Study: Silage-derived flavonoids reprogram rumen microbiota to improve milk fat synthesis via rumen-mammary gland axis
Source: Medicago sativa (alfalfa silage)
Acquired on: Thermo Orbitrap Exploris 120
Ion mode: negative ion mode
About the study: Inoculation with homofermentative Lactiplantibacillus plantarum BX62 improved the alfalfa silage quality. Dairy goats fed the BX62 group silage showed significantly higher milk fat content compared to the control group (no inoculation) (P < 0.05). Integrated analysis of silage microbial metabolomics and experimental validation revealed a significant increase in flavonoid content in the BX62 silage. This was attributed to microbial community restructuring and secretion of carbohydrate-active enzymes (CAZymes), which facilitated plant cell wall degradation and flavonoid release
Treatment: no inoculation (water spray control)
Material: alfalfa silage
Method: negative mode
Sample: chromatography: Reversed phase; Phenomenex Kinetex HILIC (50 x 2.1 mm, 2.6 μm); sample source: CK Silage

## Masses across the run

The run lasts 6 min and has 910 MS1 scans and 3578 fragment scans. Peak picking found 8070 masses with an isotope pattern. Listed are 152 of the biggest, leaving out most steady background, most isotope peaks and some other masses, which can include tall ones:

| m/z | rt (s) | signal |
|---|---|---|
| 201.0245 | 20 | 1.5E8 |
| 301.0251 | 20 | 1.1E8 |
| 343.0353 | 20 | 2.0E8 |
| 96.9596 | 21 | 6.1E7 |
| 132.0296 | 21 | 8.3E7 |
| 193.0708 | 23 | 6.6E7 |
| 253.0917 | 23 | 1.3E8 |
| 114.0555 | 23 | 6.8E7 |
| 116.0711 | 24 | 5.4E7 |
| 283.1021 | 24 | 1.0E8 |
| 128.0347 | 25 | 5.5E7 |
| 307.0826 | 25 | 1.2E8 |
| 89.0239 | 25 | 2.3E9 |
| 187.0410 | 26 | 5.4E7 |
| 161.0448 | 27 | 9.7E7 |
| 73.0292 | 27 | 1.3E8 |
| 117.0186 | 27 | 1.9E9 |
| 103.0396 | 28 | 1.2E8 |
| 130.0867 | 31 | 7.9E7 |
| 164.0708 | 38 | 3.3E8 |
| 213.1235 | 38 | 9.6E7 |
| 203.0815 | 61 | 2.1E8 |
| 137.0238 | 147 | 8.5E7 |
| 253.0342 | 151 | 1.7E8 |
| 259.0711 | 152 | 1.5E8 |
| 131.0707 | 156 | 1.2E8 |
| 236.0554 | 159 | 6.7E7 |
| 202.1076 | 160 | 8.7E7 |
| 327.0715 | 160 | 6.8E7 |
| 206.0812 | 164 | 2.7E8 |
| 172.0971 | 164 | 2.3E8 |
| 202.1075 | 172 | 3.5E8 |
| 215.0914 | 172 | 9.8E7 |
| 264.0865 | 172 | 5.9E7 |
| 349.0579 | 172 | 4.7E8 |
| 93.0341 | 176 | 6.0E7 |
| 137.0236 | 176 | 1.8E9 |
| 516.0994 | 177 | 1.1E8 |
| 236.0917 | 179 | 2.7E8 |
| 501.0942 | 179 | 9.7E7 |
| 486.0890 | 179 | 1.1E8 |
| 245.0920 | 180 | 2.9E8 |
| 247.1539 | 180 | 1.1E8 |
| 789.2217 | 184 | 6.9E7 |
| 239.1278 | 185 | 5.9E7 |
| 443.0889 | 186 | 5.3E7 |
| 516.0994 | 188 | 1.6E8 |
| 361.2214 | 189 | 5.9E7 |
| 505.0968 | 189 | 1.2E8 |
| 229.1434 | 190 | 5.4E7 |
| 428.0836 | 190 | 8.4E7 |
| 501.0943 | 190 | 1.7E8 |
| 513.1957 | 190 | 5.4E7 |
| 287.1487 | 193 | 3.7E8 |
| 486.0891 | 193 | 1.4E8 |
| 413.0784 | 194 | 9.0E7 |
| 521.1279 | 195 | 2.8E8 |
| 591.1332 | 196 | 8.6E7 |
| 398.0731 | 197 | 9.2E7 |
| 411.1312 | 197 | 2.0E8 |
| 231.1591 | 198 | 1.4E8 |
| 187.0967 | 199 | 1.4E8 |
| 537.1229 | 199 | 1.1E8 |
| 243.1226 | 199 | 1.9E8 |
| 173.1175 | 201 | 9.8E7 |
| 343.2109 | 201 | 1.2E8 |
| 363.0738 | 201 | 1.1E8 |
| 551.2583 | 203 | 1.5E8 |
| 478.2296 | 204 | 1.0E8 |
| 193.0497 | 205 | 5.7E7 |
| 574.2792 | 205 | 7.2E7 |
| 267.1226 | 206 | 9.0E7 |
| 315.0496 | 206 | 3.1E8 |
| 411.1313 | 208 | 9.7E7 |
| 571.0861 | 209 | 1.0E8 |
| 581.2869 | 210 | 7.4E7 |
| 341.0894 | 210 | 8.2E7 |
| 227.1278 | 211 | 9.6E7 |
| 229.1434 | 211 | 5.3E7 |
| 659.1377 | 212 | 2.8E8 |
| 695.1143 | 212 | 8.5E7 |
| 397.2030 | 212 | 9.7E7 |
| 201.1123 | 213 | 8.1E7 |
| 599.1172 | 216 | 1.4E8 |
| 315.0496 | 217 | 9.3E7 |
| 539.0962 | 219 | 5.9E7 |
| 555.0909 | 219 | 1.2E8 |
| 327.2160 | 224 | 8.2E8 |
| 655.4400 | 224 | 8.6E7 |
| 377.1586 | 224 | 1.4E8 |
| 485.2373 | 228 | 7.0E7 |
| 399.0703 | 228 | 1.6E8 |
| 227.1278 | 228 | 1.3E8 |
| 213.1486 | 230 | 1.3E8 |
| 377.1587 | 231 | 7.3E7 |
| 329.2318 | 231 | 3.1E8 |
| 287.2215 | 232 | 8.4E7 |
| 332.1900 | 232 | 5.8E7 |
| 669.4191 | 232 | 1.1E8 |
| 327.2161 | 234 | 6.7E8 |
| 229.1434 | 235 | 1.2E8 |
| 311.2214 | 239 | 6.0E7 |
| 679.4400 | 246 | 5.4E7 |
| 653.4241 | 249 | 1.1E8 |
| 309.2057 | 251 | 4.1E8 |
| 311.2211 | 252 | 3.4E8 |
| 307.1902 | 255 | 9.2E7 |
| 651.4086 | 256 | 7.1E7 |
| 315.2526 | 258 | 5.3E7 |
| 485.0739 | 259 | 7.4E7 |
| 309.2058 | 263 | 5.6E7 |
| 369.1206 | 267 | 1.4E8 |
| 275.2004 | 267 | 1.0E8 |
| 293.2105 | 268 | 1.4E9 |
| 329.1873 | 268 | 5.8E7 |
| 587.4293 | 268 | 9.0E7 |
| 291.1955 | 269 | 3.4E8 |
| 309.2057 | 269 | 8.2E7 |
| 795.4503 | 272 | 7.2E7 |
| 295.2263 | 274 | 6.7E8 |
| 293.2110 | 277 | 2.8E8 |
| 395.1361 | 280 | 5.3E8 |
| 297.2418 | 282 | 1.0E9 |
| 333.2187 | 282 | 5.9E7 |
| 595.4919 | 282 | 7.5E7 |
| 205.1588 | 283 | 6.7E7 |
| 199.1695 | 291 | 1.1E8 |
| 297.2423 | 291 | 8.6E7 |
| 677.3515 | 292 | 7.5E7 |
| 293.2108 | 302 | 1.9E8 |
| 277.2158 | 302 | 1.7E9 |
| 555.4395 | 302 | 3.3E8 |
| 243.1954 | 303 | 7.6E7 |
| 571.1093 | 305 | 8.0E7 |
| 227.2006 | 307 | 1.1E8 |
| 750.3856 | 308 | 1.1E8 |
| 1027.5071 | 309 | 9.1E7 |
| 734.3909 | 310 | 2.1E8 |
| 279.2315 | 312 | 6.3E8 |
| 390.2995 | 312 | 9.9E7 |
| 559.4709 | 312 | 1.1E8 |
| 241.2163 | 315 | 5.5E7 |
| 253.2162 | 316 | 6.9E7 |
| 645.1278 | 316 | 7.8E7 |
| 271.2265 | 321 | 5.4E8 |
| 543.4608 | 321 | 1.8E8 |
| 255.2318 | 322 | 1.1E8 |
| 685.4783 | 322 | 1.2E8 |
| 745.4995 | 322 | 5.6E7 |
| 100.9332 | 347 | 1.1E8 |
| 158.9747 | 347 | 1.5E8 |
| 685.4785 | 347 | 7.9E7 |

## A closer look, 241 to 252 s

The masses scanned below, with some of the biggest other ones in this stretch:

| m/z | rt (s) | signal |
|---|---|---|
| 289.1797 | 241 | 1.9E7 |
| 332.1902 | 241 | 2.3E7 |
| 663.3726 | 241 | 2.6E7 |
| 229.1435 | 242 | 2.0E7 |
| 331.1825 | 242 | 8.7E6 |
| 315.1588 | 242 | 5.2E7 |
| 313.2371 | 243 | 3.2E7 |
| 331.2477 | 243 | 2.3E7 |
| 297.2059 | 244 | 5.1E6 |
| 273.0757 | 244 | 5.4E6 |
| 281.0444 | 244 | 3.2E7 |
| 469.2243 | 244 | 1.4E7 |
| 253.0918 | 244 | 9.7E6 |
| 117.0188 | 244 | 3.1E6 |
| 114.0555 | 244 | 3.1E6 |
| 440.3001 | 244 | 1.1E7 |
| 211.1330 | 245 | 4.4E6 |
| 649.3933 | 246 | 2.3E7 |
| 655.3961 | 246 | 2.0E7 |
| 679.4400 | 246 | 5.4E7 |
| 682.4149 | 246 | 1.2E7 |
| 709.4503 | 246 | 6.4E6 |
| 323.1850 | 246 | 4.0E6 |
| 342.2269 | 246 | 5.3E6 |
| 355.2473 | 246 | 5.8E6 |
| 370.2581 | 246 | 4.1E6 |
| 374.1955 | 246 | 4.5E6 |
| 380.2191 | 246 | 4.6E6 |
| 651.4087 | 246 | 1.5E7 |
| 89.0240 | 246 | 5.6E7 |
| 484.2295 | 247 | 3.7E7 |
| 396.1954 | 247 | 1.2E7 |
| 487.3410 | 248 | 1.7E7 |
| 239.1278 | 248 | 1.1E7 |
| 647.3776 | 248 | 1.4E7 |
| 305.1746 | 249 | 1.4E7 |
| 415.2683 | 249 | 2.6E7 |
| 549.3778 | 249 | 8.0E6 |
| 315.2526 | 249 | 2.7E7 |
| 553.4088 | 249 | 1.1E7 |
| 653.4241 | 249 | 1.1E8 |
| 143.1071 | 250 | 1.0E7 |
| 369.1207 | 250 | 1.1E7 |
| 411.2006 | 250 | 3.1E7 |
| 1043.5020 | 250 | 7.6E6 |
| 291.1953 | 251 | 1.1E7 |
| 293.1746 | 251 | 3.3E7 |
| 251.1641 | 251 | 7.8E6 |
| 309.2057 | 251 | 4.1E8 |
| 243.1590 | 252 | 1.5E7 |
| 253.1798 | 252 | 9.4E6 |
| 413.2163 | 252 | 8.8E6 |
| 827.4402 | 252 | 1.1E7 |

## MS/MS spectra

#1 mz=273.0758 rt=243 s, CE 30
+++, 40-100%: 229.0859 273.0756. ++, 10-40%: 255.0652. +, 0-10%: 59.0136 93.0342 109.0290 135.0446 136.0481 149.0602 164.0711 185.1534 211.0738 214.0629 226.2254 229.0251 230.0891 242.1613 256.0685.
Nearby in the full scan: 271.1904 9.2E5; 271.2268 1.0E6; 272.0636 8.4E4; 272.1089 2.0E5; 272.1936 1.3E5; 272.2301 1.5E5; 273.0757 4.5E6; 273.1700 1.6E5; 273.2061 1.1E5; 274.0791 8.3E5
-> Ion C15H13O5-, likely [M-H]- of C15H14O5; structure open.
Assigned peaks: 59.0136 C2H3O2- | 93.0342 C6H5O- | 135.0446 C8H7O2- | 229.0859 C14H13O3- | 255.0652 C15H11O4- | 273.0756 C15H13O5- (precursor)

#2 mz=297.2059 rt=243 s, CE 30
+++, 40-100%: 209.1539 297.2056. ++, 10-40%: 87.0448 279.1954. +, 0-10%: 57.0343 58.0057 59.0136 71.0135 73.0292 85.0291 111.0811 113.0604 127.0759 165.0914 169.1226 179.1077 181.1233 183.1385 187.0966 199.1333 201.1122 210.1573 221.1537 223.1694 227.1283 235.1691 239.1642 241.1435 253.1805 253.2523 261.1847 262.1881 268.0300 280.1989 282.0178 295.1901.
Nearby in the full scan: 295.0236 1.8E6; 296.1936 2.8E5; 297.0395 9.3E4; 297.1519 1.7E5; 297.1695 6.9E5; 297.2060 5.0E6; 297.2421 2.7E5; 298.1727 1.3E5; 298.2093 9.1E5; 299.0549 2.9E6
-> Composition C17H29O4-; not identified further.
Assigned peaks: 57.0343 C3H5O- | 59.0136 C2H3O2- | 87.0448 C4H7O2- | 165.0914 C10H13O2- | 169.1226 C10H17O2- | 183.1385 C11H19O2- | 209.1539 C13H21O2- | 221.1537 C14H21O2- | 235.1691 C15H23O2- | 253.1805 C15H25O3- | 261.1847 C17H25O2- | 279.1954 C17H27O3- | 297.2056 C17H29O4- (precursor)

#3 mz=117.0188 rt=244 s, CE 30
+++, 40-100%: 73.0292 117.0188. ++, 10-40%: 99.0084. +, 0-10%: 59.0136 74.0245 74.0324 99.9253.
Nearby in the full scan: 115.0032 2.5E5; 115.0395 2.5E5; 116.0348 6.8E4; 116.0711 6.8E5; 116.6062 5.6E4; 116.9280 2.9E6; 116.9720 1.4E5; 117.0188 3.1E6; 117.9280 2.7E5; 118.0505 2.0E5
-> Composition C4H5O4-; not identified further.
Assigned peaks: 73.0292 C3H5O2- | 99.0084 C4H3O3- | 117.0188 C4H5O4- (precursor)

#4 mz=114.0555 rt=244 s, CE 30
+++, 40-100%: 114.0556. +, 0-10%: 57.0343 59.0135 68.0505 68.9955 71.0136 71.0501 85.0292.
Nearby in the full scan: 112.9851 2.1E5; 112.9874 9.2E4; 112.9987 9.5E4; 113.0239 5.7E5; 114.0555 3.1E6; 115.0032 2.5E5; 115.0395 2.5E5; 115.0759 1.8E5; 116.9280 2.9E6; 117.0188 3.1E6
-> Composition C5H8NO2-; not identified further. Class: Carboxylic acids and derivatives.
Assigned peaks: 57.0343 C3H5O- | 59.0135 C2H3O2- | 68.0505 C4H6N- | 71.0136 C3H3O2- | 71.0501 C4H7O- | 85.0292 C4H5O2- | 114.0556 C5H8NO2- (precursor)

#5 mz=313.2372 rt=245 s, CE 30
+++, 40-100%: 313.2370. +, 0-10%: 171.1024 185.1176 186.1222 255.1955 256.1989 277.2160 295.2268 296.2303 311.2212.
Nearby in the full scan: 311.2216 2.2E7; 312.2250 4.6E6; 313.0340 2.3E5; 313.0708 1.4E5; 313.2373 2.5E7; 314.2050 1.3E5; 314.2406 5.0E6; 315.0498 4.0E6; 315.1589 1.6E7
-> Composition C18H33O4-; not identified further. Class: Fatty Acyls.
Assigned peaks: 171.1024 C9H15O3- | 185.1176 C10H17O3- | 255.1955 C15H27O3- | 277.2160 C18H29O2- | 295.2268 C18H31O3- | 313.2370 C18H33O4- (precursor)

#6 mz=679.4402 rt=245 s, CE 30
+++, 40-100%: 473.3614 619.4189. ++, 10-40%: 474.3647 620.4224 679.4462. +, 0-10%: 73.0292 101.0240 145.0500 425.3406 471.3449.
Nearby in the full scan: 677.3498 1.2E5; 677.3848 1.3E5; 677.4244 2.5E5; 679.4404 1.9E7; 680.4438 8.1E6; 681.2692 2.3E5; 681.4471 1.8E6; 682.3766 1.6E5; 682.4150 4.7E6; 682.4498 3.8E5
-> Ion C38H63O10-, likely [M+CH3COO]- of C36H60O8; structure open.
Candidates for C36H60O8 [M+CH3COO]-, with the chance of each: CC1OC(OC2CC(C)(CO)CC3C4=CCC5C6(C)CCC(O)C(C)(CO)C6CCC5(C)C4(C)CCC23C)C(O)C(O)C1O (12%) | none of these (88%)
Assigned peaks: 473.3614 C30H49O4- | 619.4189 C36H59O8- | 679.4462 C38H63O10- (precursor)

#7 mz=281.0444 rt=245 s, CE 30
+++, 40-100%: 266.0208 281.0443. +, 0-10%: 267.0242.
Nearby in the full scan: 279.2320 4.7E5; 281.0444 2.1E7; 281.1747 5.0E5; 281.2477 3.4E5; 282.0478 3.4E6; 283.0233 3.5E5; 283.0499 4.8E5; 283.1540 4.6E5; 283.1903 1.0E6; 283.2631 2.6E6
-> Ion C16H9O5-, likely [M-H]- of C16H10O5; structure open.
Candidates for C16H10O5 [M-H]-, with the chance of each: 9-O-Methylcoumestrol, COc1ccc2c(c1)oc1c3ccc(O)cc3oc(=O)c21 (18%) | none of these (82%)

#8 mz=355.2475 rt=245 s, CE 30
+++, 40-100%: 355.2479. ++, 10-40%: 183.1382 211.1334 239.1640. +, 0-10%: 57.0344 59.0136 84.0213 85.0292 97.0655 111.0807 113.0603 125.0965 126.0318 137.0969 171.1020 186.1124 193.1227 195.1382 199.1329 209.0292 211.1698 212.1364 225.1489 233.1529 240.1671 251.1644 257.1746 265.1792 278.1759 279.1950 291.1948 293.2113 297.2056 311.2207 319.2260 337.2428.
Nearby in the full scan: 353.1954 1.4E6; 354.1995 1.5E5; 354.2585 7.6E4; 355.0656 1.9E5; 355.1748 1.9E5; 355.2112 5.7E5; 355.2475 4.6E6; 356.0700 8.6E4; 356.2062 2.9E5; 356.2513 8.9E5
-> Ion C20H35O5-, likely [M-H]- of C20H36O5; structure open.
Assigned peaks: 57.0344 C3H5O- | 59.0136 C2H3O2- | 85.0292 C4H5O2- | 97.0655 C6H9O- | 111.0807 C7H11O- | 113.0603 C6H9O2- | 125.0965 C8H13O- | 137.0969 C9H13O- | 171.1020 C9H15O3- | 183.1382 C11H19O2- | 193.1227 C12H17O2- | 195.1382 C12H19O2- | 199.1329 C11H19O3- | 211.1334 C12H19O3- | 211.1698 C13H23O2- | 225.1489 C13H21O3- | 239.1640 C14H23O3- | 251.1644 C15H23O3- | 257.1746 C14H25O4- | 265.1792 C16H25O3- | 279.1950 C17H27O3- | 291.1948 C18H27O3- | 293.2113 C18H29O3- | 297.2056 C17H29O4- | 311.2207 C18H31O4- | 319.2260 C20H31O3- | 355.2479 C20H35O5- (precursor)

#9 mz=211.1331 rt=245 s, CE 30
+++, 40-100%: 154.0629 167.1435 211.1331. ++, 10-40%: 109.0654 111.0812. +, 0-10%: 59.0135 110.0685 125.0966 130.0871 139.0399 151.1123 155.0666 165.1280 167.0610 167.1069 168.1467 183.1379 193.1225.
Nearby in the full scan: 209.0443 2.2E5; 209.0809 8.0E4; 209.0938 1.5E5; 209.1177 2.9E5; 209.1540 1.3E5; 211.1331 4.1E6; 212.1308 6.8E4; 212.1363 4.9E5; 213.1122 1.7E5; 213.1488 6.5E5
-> Composition C12H19O3-; not identified further. Possibly formed in the source.
Assigned peaks: 109.0654 C7H9O- | 111.0812 C7H11O- | 154.0629 C8H10O3-• | 167.1435 C11H19O- | 211.1331 C12H19O3- (precursor)

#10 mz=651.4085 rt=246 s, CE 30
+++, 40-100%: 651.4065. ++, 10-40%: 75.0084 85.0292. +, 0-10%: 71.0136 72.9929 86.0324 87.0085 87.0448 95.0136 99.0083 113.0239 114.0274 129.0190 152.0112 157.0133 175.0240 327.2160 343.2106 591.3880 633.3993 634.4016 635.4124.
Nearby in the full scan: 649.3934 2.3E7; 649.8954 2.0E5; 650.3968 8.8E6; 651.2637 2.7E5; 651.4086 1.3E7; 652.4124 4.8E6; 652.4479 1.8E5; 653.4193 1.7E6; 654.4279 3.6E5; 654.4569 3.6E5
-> Ion C36H59O10-, likely [M-H]- of C36H60O10; structure open.
Assigned peaks: 71.0136 C3H3O2- | 72.9929 C2HO3- | 75.0084 C2H3O3- | 85.0292 C4H5O2- | 87.0085 C3H3O3- | 87.0448 C4H7O2- | 95.0136 C5H3O2- | 99.0083 C4H3O3- | 113.0239 C5H5O3- | 129.0190 C5H5O4- | 157.0133 C6H5O5- | 175.0240 C6H7O6- | 327.2160 C18H31O5- | 343.2106 C18H31O6- | 591.3880 C34H55O8- | 633.3993 C36H57O9- | 651.4065 C36H59O10- (precursor)

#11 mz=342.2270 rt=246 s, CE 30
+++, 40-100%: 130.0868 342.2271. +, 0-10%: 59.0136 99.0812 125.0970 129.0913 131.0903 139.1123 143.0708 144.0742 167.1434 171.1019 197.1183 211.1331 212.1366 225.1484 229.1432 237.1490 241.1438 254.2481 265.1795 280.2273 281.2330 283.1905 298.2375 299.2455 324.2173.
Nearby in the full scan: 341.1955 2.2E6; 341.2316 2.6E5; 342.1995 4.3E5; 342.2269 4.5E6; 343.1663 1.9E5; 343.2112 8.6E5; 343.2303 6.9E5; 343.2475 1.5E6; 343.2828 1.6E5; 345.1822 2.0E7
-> Ion C18H32NO5-, likely [M-H]- of C18H33NO5; structure open. Class: Carboxylic acids and derivatives.
Candidates for C18H33NO5 [M-H]-, with the chance of each: CC(C)CC(NC(=O)CCCCCCCCCCC(=O)O)C(=O)O (in silico) (6%) | CCC(C)C(NC(=O)CCCCCCCCCCC(=O)O)C(=O)O (in silico) (4%) | none of these (90%)
Assigned peaks: 59.0136 C2H3O2- | 130.0868 C6H12NO2- | 143.0708 C7H11O3- | 167.1434 C11H19O- | 171.1019 C9H15O3- | 211.1331 C12H19O3- | 280.2273 C17H30NO2- | 298.2375 C17H32NO3- | 324.2173 C18H30NO4- | 342.2271 C18H32NO5- (precursor)

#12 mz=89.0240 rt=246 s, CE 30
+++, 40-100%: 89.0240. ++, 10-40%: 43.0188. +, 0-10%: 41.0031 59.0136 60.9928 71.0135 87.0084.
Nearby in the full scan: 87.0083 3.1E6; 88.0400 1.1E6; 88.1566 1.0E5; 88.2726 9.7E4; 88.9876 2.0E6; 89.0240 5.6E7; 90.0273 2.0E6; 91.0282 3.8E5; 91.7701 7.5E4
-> Composition C3H5O3-; not identified further.
Assigned peaks: 41.0031 C2HO- | 43.0188 C2H3O- | 60.9928 CHO3- | 71.0135 C3H3O2- | 89.0240 C3H5O3- (precursor)

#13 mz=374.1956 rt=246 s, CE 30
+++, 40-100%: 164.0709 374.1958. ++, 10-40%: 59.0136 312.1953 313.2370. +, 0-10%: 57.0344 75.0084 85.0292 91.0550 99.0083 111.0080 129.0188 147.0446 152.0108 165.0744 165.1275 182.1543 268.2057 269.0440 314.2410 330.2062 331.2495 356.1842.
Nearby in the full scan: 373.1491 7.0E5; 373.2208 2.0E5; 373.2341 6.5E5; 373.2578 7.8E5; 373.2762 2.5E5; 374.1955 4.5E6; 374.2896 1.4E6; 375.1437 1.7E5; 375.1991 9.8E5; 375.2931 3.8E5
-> Ion C21H28NO5-, likely [M-H]- of C21H29NO5; structure open. Class: Carboxylic acids and derivatives.
Assigned peaks: 59.0136 C2H3O2- | 85.0292 C4H5O2- | 91.0550 C7H7- | 147.0446 C9H7O2- | 164.0709 C9H10NO2- | 165.1275 C11H17O- | 312.1953 C20H26NO2- | 356.1842 C21H26NO4- | 374.1958 C21H28NO5- (precursor)

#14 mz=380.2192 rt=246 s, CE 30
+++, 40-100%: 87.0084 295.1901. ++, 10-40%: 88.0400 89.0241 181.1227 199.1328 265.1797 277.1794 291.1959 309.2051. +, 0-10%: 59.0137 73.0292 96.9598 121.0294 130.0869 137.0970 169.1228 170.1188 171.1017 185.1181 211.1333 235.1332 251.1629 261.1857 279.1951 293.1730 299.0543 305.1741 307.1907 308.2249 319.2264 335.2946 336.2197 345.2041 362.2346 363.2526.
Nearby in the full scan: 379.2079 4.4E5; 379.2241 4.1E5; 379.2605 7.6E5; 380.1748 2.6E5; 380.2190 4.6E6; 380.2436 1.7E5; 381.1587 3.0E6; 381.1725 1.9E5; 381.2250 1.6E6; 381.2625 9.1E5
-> Low-mass fragments fit 130.0869 C6H12NO2-, 89.0241 C3H5O3-, 88.0400 C3H6NO2-, 87.0084 C3H3O3-, 59.0137 C2H3O2-. Commonly read as 89.0241 (lactate), though other structures fit. Formula candidates: C17H35NO6P-, score 0.30. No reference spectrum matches.

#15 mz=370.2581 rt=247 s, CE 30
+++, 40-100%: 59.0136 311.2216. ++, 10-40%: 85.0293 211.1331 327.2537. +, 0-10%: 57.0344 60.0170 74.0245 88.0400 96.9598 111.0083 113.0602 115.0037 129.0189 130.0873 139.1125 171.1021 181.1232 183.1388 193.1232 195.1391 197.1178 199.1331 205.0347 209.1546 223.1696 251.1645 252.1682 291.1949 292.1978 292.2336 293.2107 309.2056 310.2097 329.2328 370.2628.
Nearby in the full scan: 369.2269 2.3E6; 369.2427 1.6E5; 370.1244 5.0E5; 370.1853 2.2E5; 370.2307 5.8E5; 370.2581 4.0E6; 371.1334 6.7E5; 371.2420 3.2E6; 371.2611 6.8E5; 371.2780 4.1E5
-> Ion C20H36NO5-, likely [M-H]- of C20H37NO5; structure open.
Candidates for C20H37NO5 [M-H]-, with the chance of each: CC1C(O)CCC2CC(C(O)CCCCCCC(O)CC(=O)O)CCN21 (5%) | CC1NC(CC(CC=O)CCCCCCCC(O)CC(=O)O)CCC1O (5%) | 12-acetyloxy-8-carbamoylheptadecanoic acid, CCCCCC(CCCC(CCCCCCC(=O)O)C(N)=O)OC(C)=O (3%) | none of these (87%)
Assigned peaks: 59.0136 C2H3O2- | 85.0293 C4H5O2- | 129.0189 C5H5O4- | 171.1021 C9H15O3- | 211.1331 C12H19O3- | 251.1645 C15H23O3- | 291.1949 C18H27O3- | 293.2107 C18H29O3- | 309.2056 C18H29O4- | 311.2216 C18H31O4- | 327.2537 C19H35O4- | 329.2328 C18H33O5-

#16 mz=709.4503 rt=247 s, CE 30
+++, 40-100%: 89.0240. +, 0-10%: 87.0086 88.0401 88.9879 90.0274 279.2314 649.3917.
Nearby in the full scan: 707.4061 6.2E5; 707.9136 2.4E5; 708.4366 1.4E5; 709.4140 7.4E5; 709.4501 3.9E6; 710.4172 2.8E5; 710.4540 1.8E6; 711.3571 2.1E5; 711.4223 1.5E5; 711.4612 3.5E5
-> Ion C39H65O11-; neutral C39H66O11, RDBE 7; structure open.
Assigned peaks: 89.0240 C3H5O3-

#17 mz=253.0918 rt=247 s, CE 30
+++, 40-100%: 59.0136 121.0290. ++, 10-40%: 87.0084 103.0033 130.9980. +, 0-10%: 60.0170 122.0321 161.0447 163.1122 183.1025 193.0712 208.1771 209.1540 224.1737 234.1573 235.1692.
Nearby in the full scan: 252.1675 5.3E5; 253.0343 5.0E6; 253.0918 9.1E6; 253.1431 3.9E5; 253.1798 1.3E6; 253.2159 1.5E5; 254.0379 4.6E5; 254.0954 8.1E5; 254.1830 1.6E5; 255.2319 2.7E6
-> Composition C9H17O8-; not identified further.
Candidates for C7H14O6 [M+CH3COO]-, with the chance of each: Quebrachitol, COC1C(O)C(O)C(O)C(O)C1O (10%) | Methyl beta-galactoside, COC1OC(CO)C(O)C(O)C1O (4%) | none of these (86%)
Assigned peaks: 59.0136 C2H3O2- | 87.0084 C3H3O3- | 103.0033 C3H3O4- | 121.0290 C7H5O2- | 130.9980 C4H3O5-

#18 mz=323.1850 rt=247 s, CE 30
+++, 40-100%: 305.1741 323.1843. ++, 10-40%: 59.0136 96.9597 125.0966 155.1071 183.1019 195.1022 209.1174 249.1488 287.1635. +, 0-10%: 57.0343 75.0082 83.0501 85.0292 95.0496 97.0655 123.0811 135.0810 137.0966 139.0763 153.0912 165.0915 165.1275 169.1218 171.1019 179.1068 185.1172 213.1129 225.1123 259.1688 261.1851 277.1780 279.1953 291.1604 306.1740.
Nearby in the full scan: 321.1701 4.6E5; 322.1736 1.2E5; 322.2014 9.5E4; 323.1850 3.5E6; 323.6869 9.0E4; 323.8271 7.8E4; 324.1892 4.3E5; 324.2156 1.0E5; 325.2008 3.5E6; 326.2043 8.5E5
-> Composition C18H27O5-; not identified further.
Assigned peaks: 57.0343 C3H5O- | 59.0136 C2H3O2- | 75.0082 C2H3O3- | 83.0501 C5H7O- | 85.0292 C4H5O2- | 95.0496 C6H7O- | 97.0655 C6H9O- | 123.0811 C8H11O- | 125.0966 C8H13O- | 135.0810 C9H11O- | 137.0966 C9H13O- | 139.0763 C8H11O2- | 153.0912 C9H13O2- | 155.1071 C9H15O2- | 165.0915 C10H13O2- | 165.1275 C11H17O- | 169.1218 C10H17O2- | 171.1019 C9H15O3- | 179.1068 C11H15O2- | 183.1019 C10H15O3- | 185.1172 C10H17O3- | 195.1022 C11H15O3- | 209.1174 C12H17O3- | 213.1129 C11H17O4- | 225.1123 C12H17O4- | 249.1488 C15H21O3- | 259.1688 C17H23O2- | 261.1851 C17H25O2- | 279.1953 C17H27O3- | 287.1635 C18H23O3- | 305.1741 C18H25O4- | 323.1843 C18H27O5- (precursor)

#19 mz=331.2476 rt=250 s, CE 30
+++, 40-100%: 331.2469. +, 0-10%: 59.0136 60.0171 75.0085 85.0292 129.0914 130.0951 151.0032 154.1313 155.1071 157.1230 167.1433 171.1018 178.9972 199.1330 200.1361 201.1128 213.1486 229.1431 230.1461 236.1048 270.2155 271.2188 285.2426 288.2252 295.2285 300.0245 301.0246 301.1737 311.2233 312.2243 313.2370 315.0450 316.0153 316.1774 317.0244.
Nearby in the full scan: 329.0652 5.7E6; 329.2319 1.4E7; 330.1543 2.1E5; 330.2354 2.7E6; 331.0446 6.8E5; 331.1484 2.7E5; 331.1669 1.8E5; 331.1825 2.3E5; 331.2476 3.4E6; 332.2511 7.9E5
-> Composition C18H35O5-; not identified further. Class: Fatty Acyls.
Assigned peaks: 59.0136 C2H3O2- | 75.0085 C2H3O3- | 85.0292 C4H5O2- | 129.0914 C7H13O2- | 155.1071 C9H15O2- | 157.1230 C9H17O2- | 167.1433 C11H19O- | 171.1018 C9H15O3- | 199.1330 C11H19O3- | 201.1128 C10H17O4- | 213.1486 C12H21O3- | 229.1431 C12H21O4- | 285.2426 C17H33O3- | 313.2370 C18H33O4- | 331.2469 C18H35O5- (precursor)

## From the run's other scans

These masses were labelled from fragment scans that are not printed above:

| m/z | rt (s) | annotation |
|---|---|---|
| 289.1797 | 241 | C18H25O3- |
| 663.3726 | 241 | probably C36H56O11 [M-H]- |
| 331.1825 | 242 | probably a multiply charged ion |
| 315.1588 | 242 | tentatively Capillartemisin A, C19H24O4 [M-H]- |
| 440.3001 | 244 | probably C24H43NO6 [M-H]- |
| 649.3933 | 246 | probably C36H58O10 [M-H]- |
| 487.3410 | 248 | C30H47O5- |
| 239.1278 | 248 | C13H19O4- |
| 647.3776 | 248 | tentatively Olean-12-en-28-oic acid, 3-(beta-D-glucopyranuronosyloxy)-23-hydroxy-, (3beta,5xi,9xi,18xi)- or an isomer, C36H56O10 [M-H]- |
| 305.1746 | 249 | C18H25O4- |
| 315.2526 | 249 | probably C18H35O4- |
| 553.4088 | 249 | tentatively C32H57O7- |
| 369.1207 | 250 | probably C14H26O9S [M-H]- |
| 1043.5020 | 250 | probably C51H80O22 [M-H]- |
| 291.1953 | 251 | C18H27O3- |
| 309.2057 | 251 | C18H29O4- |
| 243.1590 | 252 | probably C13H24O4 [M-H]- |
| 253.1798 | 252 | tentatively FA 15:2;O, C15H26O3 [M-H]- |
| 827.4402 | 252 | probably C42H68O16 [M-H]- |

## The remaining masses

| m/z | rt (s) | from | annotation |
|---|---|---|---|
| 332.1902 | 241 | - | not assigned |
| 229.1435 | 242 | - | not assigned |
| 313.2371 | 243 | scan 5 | C18H33O4- |
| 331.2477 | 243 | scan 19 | C18H35O5- |
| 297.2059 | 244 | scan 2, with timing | C17H29O4-, probably an in-source fragment of the molecule that gives 355.2473 (C20H36O5) |
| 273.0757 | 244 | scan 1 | probably C15H14O5 [M-H]- |
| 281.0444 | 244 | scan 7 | probably C16H10O5 [M-H]- |
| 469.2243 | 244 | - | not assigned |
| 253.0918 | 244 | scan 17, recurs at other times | C9H17O8- (perhaps background, or a peak's tail) |
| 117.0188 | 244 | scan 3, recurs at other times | C4H5O4- (perhaps background, or a peak's tail) |
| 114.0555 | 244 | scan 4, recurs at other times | C5H8NO2- (perhaps background, or a peak's tail) |
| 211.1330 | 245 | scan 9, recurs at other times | C12H19O3- (perhaps background, or a peak's tail) |
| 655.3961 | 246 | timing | probably [M+Cl]- of the molecule that gives 679.4400 (C36H60O8) |
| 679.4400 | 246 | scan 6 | probably C36H60O8 [M+CH3COO]- |
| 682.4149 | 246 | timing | probably [M+NO3]- of the molecule that gives 679.4400 (C36H60O8) |
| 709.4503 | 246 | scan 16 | C39H65O11- |
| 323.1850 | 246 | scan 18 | C18H27O5- |
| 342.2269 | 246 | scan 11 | probably C18H33NO5 [M-H]- |
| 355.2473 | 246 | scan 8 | probably C20H36O5 [M-H]- |
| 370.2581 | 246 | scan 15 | probably C20H37NO5 [M-H]- |
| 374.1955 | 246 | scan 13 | probably C21H29NO5 [M-H]- |
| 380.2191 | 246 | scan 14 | not assigned |
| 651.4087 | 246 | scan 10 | probably C36H60O10 [M-H]- |
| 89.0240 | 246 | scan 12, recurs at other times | C3H5O3- (perhaps background, or a peak's tail) |
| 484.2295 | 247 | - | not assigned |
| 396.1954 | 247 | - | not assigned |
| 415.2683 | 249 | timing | probably [M+CH3COO]- of the molecule that gives 355.2473 (C20H36O5) |
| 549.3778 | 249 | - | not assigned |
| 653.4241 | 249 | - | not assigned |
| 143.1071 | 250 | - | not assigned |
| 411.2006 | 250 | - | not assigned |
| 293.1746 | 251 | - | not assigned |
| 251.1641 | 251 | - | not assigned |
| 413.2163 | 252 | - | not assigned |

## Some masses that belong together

- At 246 s, 3 masses probably come from one molecule, C36H60O8: 679.4400 [M+CH3COO]-, 655.3961 [M+Cl]- and 682.4149 [M+NO3]-.
- At 246 s, 3 masses probably come from one molecule, C20H36O5: 355.2473 [M-H]-, 415.2683 [M+CH3COO]- and 297.2059 fragment.